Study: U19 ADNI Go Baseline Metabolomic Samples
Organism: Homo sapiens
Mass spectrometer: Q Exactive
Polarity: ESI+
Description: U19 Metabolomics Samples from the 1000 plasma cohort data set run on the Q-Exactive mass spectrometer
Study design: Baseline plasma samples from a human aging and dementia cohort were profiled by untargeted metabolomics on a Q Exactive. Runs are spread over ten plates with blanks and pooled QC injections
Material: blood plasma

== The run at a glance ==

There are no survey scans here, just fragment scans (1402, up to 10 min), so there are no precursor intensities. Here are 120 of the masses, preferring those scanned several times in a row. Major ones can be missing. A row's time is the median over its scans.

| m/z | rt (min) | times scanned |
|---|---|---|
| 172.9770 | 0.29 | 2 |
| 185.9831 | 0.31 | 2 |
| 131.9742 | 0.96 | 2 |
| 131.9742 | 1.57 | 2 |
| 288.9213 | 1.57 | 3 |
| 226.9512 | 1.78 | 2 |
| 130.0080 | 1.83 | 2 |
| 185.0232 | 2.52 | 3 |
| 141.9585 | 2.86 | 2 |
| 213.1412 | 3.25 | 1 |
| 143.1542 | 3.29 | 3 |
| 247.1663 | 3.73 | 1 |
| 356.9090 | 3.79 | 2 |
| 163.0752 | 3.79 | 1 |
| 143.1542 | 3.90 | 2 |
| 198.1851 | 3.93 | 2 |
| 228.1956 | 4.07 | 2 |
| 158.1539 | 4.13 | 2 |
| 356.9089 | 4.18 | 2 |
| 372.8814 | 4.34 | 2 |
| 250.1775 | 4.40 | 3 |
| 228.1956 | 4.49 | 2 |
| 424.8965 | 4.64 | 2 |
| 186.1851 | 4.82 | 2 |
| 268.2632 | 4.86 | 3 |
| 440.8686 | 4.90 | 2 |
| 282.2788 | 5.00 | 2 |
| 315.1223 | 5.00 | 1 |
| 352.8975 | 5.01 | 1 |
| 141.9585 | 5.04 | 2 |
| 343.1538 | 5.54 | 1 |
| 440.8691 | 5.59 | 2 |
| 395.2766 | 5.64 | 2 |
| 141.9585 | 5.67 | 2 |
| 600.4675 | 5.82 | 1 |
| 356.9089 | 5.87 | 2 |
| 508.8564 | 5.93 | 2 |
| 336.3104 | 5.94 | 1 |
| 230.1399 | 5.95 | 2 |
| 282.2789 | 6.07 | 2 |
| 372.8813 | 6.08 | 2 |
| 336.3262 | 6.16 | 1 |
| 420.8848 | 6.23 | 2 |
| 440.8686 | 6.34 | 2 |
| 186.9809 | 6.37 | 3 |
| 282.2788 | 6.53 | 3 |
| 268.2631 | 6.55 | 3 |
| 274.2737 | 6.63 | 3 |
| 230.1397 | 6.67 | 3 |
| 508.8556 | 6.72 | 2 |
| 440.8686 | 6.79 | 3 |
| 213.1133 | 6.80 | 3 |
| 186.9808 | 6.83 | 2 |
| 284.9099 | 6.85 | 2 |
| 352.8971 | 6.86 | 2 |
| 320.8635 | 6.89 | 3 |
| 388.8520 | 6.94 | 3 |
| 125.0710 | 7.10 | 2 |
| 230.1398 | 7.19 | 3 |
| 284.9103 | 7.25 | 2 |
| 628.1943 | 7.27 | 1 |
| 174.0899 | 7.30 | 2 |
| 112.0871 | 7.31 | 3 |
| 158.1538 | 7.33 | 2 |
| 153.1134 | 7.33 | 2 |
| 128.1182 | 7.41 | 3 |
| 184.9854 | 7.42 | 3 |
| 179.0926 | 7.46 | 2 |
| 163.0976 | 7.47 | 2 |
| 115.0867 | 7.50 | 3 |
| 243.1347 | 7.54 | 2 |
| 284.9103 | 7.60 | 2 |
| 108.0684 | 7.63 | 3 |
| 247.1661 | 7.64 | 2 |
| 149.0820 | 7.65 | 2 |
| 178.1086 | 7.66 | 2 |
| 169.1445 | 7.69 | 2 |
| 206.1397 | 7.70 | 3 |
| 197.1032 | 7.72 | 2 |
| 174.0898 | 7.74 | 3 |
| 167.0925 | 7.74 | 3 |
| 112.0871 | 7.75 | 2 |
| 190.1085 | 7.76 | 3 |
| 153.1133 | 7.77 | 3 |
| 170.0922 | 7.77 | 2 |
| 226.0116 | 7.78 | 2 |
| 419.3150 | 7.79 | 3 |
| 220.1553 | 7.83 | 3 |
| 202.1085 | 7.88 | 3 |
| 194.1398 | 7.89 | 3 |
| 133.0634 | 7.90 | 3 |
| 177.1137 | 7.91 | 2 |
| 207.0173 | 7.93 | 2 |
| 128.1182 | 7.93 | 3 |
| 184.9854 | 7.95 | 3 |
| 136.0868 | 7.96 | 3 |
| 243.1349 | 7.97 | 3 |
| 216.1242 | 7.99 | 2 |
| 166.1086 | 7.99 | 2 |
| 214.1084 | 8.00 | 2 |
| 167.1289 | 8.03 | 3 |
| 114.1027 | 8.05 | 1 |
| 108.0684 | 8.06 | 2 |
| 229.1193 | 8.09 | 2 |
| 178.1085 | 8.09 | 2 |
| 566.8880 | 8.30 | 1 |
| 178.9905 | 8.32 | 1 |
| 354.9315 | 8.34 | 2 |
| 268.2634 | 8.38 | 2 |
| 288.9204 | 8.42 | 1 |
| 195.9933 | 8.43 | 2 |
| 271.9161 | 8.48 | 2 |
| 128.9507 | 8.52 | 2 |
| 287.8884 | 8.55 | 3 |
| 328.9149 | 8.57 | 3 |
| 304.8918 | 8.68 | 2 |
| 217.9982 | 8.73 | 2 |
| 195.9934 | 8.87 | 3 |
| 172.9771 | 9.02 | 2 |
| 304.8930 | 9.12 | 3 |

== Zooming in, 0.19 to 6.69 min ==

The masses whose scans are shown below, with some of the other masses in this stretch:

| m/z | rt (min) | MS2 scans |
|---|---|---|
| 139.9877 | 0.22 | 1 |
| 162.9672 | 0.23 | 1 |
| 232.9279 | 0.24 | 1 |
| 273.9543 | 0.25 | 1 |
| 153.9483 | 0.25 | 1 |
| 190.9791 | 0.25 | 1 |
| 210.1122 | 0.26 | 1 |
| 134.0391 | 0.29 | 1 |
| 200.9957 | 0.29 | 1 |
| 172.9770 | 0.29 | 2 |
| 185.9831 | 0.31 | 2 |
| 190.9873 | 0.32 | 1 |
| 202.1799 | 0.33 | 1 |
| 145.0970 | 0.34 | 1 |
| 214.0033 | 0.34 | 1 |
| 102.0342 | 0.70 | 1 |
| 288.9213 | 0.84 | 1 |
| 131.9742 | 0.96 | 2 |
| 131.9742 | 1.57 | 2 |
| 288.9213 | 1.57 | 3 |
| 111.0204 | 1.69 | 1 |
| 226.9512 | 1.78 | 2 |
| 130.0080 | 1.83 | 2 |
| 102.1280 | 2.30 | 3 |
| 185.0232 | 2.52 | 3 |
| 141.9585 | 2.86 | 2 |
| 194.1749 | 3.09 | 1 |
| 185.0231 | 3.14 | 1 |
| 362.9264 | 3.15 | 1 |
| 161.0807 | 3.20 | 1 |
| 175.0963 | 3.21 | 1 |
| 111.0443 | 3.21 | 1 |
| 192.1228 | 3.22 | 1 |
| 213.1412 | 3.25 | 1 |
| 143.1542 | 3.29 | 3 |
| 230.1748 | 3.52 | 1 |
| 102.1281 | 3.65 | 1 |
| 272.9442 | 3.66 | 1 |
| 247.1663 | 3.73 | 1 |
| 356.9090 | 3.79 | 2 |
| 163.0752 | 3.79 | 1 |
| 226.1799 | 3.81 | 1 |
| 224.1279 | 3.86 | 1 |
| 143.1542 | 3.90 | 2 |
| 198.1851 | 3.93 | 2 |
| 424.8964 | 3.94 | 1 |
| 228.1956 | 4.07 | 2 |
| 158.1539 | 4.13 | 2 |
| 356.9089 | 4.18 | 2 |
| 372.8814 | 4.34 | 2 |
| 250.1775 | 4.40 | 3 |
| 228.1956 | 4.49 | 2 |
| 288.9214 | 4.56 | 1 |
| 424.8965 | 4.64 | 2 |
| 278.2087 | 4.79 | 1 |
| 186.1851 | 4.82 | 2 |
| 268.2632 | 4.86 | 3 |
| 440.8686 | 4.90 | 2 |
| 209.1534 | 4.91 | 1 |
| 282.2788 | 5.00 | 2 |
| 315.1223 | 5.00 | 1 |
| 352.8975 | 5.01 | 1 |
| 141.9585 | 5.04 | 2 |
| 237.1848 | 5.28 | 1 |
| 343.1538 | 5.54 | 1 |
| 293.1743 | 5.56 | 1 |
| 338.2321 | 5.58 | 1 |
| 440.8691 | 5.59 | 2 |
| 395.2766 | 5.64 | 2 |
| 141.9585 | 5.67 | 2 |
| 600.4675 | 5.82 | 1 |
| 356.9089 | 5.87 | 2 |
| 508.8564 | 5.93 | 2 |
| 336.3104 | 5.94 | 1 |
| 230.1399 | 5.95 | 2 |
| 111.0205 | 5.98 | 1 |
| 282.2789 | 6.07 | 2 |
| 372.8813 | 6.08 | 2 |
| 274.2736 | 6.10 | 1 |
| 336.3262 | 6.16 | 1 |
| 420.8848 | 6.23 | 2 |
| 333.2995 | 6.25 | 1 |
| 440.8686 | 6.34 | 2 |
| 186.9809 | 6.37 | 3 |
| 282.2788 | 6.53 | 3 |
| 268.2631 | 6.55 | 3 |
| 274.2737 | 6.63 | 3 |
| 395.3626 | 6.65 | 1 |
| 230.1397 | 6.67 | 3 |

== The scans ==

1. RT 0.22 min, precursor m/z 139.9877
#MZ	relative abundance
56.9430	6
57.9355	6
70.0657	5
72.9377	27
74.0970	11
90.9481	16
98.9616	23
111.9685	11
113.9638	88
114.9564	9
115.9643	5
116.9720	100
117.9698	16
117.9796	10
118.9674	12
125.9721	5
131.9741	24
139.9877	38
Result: Reads as inorganic or metal-containing ion.

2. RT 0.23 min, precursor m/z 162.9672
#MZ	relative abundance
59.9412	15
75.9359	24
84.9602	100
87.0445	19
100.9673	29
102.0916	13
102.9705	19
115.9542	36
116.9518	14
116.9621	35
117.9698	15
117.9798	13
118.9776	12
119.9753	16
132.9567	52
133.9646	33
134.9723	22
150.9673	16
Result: Reads as inorganic or metal-containing ion.

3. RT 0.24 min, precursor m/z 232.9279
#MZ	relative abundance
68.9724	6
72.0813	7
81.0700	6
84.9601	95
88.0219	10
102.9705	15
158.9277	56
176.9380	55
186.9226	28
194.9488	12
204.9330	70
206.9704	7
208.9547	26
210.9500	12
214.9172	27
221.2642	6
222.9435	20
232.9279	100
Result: Reads as inorganic or metal-containing ion.

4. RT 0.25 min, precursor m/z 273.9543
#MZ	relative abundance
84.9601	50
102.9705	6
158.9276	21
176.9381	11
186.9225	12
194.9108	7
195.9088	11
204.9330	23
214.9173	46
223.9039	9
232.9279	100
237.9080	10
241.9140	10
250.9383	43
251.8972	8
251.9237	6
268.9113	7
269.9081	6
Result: Reads as inorganic or metal-containing ion.

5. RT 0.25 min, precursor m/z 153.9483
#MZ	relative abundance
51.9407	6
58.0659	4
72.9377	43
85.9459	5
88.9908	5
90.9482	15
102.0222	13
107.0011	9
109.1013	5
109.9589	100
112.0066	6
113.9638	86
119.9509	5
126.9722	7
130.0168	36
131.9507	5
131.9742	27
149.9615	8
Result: Reads as inorganic or metal-containing ion.

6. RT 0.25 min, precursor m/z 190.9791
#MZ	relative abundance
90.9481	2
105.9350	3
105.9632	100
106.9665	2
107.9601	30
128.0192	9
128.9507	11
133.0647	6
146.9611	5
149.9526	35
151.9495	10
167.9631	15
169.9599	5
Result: Reads as inorganic or metal-containing ion.

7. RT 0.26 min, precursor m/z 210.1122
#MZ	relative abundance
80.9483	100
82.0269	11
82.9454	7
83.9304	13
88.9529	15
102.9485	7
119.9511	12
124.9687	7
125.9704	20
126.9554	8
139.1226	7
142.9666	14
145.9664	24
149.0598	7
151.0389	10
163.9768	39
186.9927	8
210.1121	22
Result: Tentative composition C11H16NO3+. Some main peaks are unassigned, so the spectrum may be mixed.

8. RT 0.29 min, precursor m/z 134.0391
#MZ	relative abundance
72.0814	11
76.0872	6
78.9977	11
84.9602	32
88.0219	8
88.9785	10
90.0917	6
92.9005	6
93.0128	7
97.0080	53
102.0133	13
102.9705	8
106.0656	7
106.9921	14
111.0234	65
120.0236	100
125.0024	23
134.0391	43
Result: Mass differences fit CH4O to 102.0133. No confident formula. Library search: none.

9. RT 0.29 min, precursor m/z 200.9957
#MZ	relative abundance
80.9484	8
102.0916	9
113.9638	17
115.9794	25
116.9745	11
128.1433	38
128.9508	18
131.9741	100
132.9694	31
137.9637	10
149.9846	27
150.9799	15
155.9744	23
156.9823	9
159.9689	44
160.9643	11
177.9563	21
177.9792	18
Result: Reads as inorganic or metal-containing ion.

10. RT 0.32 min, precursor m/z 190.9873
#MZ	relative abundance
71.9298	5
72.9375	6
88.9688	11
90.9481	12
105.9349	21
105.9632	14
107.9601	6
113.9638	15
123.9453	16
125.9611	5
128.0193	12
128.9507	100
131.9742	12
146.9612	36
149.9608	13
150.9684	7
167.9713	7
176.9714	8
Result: Reads as inorganic or metal-containing ion.

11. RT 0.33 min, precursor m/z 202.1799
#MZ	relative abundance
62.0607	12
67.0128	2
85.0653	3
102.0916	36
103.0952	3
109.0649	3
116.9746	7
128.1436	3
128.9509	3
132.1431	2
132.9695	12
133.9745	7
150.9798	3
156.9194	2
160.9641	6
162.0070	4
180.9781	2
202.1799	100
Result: [M+H]+ of C11H23NO2; best candidate, uncertain: 4-Hydroxy-1-(2-hydroxyethyl)-2,2,6,6-tetramethylpiperidine, CC1(C)CC(O)CC(C)(C)N1CCO.
Annotated peaks:
62.0607 C2H8NO+ loss of C9H16O
85.0653 C5H9O+ loss of C6H15NO
102.0916 C5H12NO+ loss of C6H12O
109.0649 C7H9O+
128.1436 C8H18N+ loss of C3H6O2
202.1799 precursor
Chance of each structure for C11H23NO2 [M+H]+:
4-Hydroxy-1-(2-hydroxyethyl)-2,2,6,6-tetramethylpiperidine, CC1(C)CC(O)CC(C)(C)N1CCO (59%)
1-hydroxy-2,2,6-trimethyl-6-propylpiperidin-4-ol, CCCC1(C)CC(O)CC(C)(C)N1O (7%)
1-(2-hydroxyethyl)-2,2,5,5-tetramethylpiperidin-4-ol, CC1(C)CN(CCO)C(C)(C)CC1O (6%)
2,2-diethyl-1-hydroxy-6,6-dimethylpiperidin-4-ol, CCC1(CC)CC(O)CC(C)(C)N1O (3%)
not listed (25%)

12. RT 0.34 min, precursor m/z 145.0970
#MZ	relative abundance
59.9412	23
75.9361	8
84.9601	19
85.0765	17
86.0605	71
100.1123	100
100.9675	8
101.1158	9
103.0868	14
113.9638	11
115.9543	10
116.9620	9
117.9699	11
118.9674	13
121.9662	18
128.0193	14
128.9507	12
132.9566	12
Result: C6H13N2O2+; most likely C6H12N2O2 as [M+H]+. No structure assigned. Some main peaks are unassigned, so the spectrum may be mixed.

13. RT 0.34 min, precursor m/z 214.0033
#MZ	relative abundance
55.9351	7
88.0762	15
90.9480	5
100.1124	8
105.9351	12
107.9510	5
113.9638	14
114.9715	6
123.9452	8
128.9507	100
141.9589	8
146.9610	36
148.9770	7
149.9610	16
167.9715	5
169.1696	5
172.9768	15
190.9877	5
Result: Reads as inorganic or metal-containing ion.

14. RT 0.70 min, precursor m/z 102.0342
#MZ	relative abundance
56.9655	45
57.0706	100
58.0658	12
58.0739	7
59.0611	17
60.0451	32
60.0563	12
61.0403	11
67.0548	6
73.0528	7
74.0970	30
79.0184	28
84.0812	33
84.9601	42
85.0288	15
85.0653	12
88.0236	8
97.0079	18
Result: No confident formula. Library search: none.

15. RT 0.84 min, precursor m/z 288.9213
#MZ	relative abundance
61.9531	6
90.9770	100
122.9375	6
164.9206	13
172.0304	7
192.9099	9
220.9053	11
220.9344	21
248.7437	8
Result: Reads as inorganic or metal-containing ion. This scan alone may not settle the call.

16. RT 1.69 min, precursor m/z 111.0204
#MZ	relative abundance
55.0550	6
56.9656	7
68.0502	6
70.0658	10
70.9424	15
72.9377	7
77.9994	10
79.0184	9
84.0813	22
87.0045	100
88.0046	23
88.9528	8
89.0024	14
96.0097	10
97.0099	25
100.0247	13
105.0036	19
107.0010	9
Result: No confident formula. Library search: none.

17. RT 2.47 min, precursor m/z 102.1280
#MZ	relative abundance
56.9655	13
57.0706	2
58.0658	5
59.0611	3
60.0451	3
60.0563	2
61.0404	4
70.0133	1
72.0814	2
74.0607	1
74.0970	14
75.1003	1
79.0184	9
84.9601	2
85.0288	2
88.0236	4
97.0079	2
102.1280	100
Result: [M+H]+ of C6H15N; best candidate, uncertain: Triethylamine, CCN(CC)CC.

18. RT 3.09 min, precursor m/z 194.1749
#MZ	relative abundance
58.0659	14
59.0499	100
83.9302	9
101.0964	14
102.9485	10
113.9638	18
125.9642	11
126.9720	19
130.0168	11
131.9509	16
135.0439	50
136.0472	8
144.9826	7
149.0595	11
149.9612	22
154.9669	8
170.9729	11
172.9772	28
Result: C9H24NO3+; most likely C9H20O3 as [M+NH4]+. No structure assigned.

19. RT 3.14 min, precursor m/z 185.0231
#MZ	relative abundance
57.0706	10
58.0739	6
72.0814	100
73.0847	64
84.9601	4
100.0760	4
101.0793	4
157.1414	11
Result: Reads as inorganic or metal-containing ion. This scan alone may not settle the call.

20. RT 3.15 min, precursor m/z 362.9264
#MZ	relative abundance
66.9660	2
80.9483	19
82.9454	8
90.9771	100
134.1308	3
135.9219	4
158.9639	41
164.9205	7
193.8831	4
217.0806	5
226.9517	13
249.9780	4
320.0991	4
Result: Reads as salt cluster ion.

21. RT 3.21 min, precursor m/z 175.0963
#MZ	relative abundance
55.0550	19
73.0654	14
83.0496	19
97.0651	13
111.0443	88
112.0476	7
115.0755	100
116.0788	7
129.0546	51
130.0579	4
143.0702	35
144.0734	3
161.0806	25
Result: Likely Dimethyl adipate, COC(=O)CCCCC(=O)OC (C8H14O4, [M+H]+).
Annotated peaks:
55.0550 C4H7+ loss of C4H8O4
73.0654 C4H9O+ loss of C4H6O3
83.0496 C5H7O+ loss of C3H8O3
97.0651 C6H9O+ loss of C2H6O3
111.0443 C6H7O2+
115.0755 C6H11O2+ loss of C2H4O2
129.0546 C6H9O3+ loss of C2H6O
143.0702 C7H11O3+ loss of CH4O
161.0806 C7H13O4+ loss of CH2
Chance of each structure for C8H14O4 [M+H]+:
Dimethyl adipate, COC(=O)CCCCC(=O)OC (77%)
not listed (23%)

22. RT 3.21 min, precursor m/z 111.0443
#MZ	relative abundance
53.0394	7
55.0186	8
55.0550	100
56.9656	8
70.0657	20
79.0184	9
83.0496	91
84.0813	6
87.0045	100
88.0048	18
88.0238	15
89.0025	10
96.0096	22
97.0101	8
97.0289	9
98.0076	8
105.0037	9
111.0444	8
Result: Mass differences fit CO to 83.0496. Low-mass fragments fit 97.0289 C5H5O2+, 83.0496 C5H7O+, 79.0184 C5H3O+, 55.0550 C4H7+, 55.0186 C3H3O+, 53.0394 C4H5+. No confident formula. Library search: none.

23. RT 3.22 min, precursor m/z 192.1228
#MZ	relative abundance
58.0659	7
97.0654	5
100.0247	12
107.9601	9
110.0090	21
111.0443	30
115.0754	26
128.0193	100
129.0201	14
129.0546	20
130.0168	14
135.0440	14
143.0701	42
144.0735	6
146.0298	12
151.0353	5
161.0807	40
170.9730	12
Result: Comes out with scan 21, and the two masses fit one molecule, C8H14O4, as [M+H]+ there and [M+NH4]+ here. That would make the ion C8H18NO4+.

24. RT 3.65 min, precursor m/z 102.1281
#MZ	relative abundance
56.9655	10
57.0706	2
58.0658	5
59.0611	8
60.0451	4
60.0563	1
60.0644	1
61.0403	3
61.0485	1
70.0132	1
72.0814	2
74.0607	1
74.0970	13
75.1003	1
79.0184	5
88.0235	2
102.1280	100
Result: [M+H]+ of C6H15N; best candidate, uncertain: Triethylamine, CCN(CC)CC.

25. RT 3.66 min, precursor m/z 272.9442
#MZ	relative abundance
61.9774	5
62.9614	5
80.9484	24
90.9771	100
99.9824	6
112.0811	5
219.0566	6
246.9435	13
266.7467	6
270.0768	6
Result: Reads as inorganic or metal-containing ion.

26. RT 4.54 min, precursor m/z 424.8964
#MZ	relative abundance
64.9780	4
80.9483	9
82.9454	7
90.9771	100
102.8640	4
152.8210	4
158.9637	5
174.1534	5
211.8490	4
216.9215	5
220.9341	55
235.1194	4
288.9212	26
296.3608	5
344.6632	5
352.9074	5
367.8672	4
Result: Reads as inorganic or metal-containing ion. This scan alone may not settle the call.

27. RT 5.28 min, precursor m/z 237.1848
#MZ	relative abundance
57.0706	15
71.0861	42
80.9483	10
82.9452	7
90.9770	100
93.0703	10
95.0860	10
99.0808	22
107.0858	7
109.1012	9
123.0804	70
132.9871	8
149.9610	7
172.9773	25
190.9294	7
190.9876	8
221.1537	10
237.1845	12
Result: C15H25O2+; most likely C15H24O2 as [M+H]+. No structure assigned.
Annotated peaks:
57.0706 C4H9+ loss of C11H16O2
71.0861 C5H11+ loss of C10H14O2
93.0703 C7H9+ loss of C8H16O2
95.0860 C7H11+ loss of C8H14O2
99.0808 C6H11O+ loss of C9H14O
107.0858 C8H11+ loss of C7H14O2
109.1012 C8H13+ loss of C7H12O2
123.0804 C8H11O+ loss of C7H14O
221.1537 C14H21O2+ loss of CH4
237.1845 precursor
Chance of each structure for C15H24O2 [M+H]+:
3,5-Di-tert-butyl-4-hydroxybenzyl alcohol, CC(C)(C)c1cc(CO)cc(C(C)(C)C)c1O (9%)
Geranyl tiglate, CC=C(C)C(=O)OCC=C(C)CCC=C(C)C (6%)
2,6-di-tert-butyl-4-methoxyphenol, COc1cc(C(C)(C)C)c(O)c(C(C)(C)C)c1 (6%)
not listed (79%)

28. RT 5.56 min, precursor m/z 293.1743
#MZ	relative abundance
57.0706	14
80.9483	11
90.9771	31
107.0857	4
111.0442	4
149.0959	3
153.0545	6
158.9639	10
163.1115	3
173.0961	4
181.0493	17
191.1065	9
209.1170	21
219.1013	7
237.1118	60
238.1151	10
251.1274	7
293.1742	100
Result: C17H25O4+; most likely C17H24O4 as [M+H]+. No structure assigned. This scan alone may not settle the call.
Annotated peaks:
57.0706 C4H9+
107.0857 C8H11+ loss of C9H14O4
111.0442 C6H7O2+ loss of C11H18O2
149.0959 C10H13O+ loss of C7H12O3
153.0545 C8H9O3+ loss of C9H16O
163.1115 C11H15O+ loss of C6H10O3
173.0961 C12H13O+ loss of C5H12O3
181.0493 C9H9O4+ loss of C8H16
191.1065 C12H15O2+ loss of C5H10O2
209.1170 C12H17O3+ loss of C5H8O
219.1013 C13H15O3+ loss of C4H10O
237.1118 C13H17O4+ loss of C4H8
251.1274 C14H19O4+ loss of C3H6
293.1742 precursor

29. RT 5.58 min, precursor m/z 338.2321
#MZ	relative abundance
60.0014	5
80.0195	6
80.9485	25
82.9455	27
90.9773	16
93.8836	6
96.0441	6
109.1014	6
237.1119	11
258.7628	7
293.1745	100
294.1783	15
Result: Tentative composition C19H32NO4+.
Annotated peaks:
96.0441 C5H6NO+
109.1014 C8H13+
237.1119 C13H17O4+ loss of C6H15N
293.1745 C17H25O4+ loss of C2H7N

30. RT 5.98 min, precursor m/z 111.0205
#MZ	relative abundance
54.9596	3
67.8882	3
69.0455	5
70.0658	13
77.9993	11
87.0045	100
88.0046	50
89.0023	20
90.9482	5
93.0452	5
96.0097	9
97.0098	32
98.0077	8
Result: No confident formula. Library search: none.

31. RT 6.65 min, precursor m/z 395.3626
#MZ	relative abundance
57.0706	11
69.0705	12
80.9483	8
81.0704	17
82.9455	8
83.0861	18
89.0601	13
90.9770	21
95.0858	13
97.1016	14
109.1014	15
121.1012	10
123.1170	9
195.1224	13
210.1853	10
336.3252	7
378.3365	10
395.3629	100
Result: Composition C24H47N2O2+; not identified further.
Annotated peaks:
57.0706 C4H9+
69.0705 C5H9+
81.0704 C6H9+
83.0861 C6H11+
95.0858 C7H11+
97.1016 C7H13+
109.1014 C8H13+
121.1012 C9H13+
123.1170 C9H15+
210.1853 C13H24NO+ loss of C11H23NO
336.3252 C22H42NO+ loss of C2H5NO
378.3365 C24H44NO2+ loss of NH3
395.3629 precursor

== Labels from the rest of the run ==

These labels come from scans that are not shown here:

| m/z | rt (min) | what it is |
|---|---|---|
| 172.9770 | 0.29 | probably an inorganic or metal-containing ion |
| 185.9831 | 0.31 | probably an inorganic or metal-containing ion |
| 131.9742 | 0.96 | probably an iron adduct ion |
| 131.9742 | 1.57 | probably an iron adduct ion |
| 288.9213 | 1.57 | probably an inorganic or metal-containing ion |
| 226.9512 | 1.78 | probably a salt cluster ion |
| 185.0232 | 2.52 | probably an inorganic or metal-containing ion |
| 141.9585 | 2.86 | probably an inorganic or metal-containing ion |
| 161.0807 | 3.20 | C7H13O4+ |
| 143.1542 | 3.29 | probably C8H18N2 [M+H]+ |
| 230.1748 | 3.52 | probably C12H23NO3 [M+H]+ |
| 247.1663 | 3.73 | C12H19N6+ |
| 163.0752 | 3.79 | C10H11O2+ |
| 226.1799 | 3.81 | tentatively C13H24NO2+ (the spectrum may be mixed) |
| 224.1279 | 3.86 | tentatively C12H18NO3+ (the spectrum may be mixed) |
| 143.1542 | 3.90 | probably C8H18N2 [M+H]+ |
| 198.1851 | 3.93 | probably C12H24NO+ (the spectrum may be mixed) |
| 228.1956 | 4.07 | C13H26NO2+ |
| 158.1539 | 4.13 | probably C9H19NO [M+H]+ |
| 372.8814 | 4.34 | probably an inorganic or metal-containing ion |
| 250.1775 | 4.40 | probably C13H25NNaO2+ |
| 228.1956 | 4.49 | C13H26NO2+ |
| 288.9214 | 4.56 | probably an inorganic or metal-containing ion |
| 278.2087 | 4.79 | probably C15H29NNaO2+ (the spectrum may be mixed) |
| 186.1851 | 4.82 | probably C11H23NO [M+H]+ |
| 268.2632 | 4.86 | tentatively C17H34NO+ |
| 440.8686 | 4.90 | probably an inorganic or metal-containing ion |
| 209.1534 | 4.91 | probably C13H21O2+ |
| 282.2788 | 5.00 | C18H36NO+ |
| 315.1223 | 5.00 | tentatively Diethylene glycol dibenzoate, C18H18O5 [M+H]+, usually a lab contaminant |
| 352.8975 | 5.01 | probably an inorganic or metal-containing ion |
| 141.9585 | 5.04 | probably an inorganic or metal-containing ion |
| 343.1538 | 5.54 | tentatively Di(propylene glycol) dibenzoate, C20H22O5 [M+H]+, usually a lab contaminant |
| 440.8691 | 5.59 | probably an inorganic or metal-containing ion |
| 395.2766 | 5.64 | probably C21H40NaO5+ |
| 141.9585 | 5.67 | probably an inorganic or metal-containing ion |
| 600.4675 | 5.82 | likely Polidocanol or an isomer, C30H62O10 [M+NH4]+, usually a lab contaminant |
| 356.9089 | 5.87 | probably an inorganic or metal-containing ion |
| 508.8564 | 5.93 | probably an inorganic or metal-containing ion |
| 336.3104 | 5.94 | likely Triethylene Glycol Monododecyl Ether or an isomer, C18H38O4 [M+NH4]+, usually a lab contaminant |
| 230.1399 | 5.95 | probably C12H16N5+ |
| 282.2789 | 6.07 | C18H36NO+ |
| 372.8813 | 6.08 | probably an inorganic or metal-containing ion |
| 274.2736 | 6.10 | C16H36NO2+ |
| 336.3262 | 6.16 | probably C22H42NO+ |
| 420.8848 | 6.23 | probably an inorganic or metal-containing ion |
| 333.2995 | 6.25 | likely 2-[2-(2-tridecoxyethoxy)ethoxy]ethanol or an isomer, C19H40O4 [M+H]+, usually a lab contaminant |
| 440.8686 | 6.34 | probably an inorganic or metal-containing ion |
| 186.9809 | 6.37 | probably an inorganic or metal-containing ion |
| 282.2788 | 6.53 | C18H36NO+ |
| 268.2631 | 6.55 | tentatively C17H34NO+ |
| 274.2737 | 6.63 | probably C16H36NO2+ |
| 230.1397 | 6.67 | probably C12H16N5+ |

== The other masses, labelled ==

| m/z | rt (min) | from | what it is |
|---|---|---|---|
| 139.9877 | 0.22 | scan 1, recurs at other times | probably an inorganic or metal-containing ion (perhaps background, or a peak's tail) |
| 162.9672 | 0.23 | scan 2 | probably an inorganic or metal-containing ion |
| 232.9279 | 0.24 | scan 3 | probably an inorganic or metal-containing ion |
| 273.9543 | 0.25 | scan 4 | probably an inorganic or metal-containing ion |
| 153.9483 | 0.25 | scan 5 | probably an inorganic or metal-containing ion |
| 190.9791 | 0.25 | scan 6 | probably an inorganic or metal-containing ion |
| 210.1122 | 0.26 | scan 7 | tentatively C11H16NO3+ (the spectrum may be mixed) |
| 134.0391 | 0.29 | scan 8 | no label |
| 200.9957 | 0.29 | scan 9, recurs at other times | probably an inorganic or metal-containing ion (perhaps background, or a peak's tail) |
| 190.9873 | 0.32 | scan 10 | probably an inorganic or metal-containing ion |
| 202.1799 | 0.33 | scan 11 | tentatively 4-Hydroxy-1-(2-hydroxyethyl)-2,2,6,6-tetramethylpiperidine, C11H23NO2 [M+H]+, usually a lab contaminant |
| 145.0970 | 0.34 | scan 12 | probably C6H12N2O2 [M+H]+ (the spectrum may be mixed) |
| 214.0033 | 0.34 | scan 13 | probably an inorganic or metal-containing ion |
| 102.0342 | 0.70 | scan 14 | no label |
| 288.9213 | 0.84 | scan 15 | probably an inorganic or metal-containing ion |
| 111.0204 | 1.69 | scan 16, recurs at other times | no label (perhaps background, or a peak's tail) |
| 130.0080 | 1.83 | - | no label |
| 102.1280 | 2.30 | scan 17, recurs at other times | tentatively Triethylamine, C6H15N [M+H]+, usually a lab contaminant (perhaps background, or a peak's tail) |
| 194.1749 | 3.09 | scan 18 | probably C9H20O3 [M+NH4]+ |
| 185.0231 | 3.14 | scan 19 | probably an inorganic or metal-containing ion |
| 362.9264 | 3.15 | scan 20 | probably a salt cluster ion |
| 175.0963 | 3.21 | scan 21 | likely Dimethyl adipate, C8H14O4 [M+H]+, usually a lab contaminant |
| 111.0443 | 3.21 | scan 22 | no label |
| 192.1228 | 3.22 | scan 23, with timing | probably [M+NH4]+ of the molecule that gives 175.0963 (likely Dimethyl adipate), usually a lab contaminant |
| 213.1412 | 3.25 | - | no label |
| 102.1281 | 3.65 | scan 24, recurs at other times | tentatively Triethylamine, C6H15N [M+H]+, usually a lab contaminant (perhaps background, or a peak's tail) |
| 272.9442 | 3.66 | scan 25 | probably an inorganic or metal-containing ion |
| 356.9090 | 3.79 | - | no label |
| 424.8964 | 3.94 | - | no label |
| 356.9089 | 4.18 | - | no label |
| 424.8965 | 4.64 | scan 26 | probably an inorganic or metal-containing ion |
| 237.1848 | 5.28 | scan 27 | probably C15H24O2 [M+H]+ |
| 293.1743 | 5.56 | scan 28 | probably C17H24O4 [M+H]+ |
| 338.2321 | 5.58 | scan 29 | tentatively C19H32NO4+ |
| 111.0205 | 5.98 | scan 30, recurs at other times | no label (perhaps background, or a peak's tail) |
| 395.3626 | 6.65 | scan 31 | C24H47N2O2+ |

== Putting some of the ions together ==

- At 3.21 min, 2 masses probably come from one molecule, likely Dimethyl adipate (C8H14O4), usually a lab contaminant: 175.0963 [M+H]+ and 192.1228 [M+NH4]+.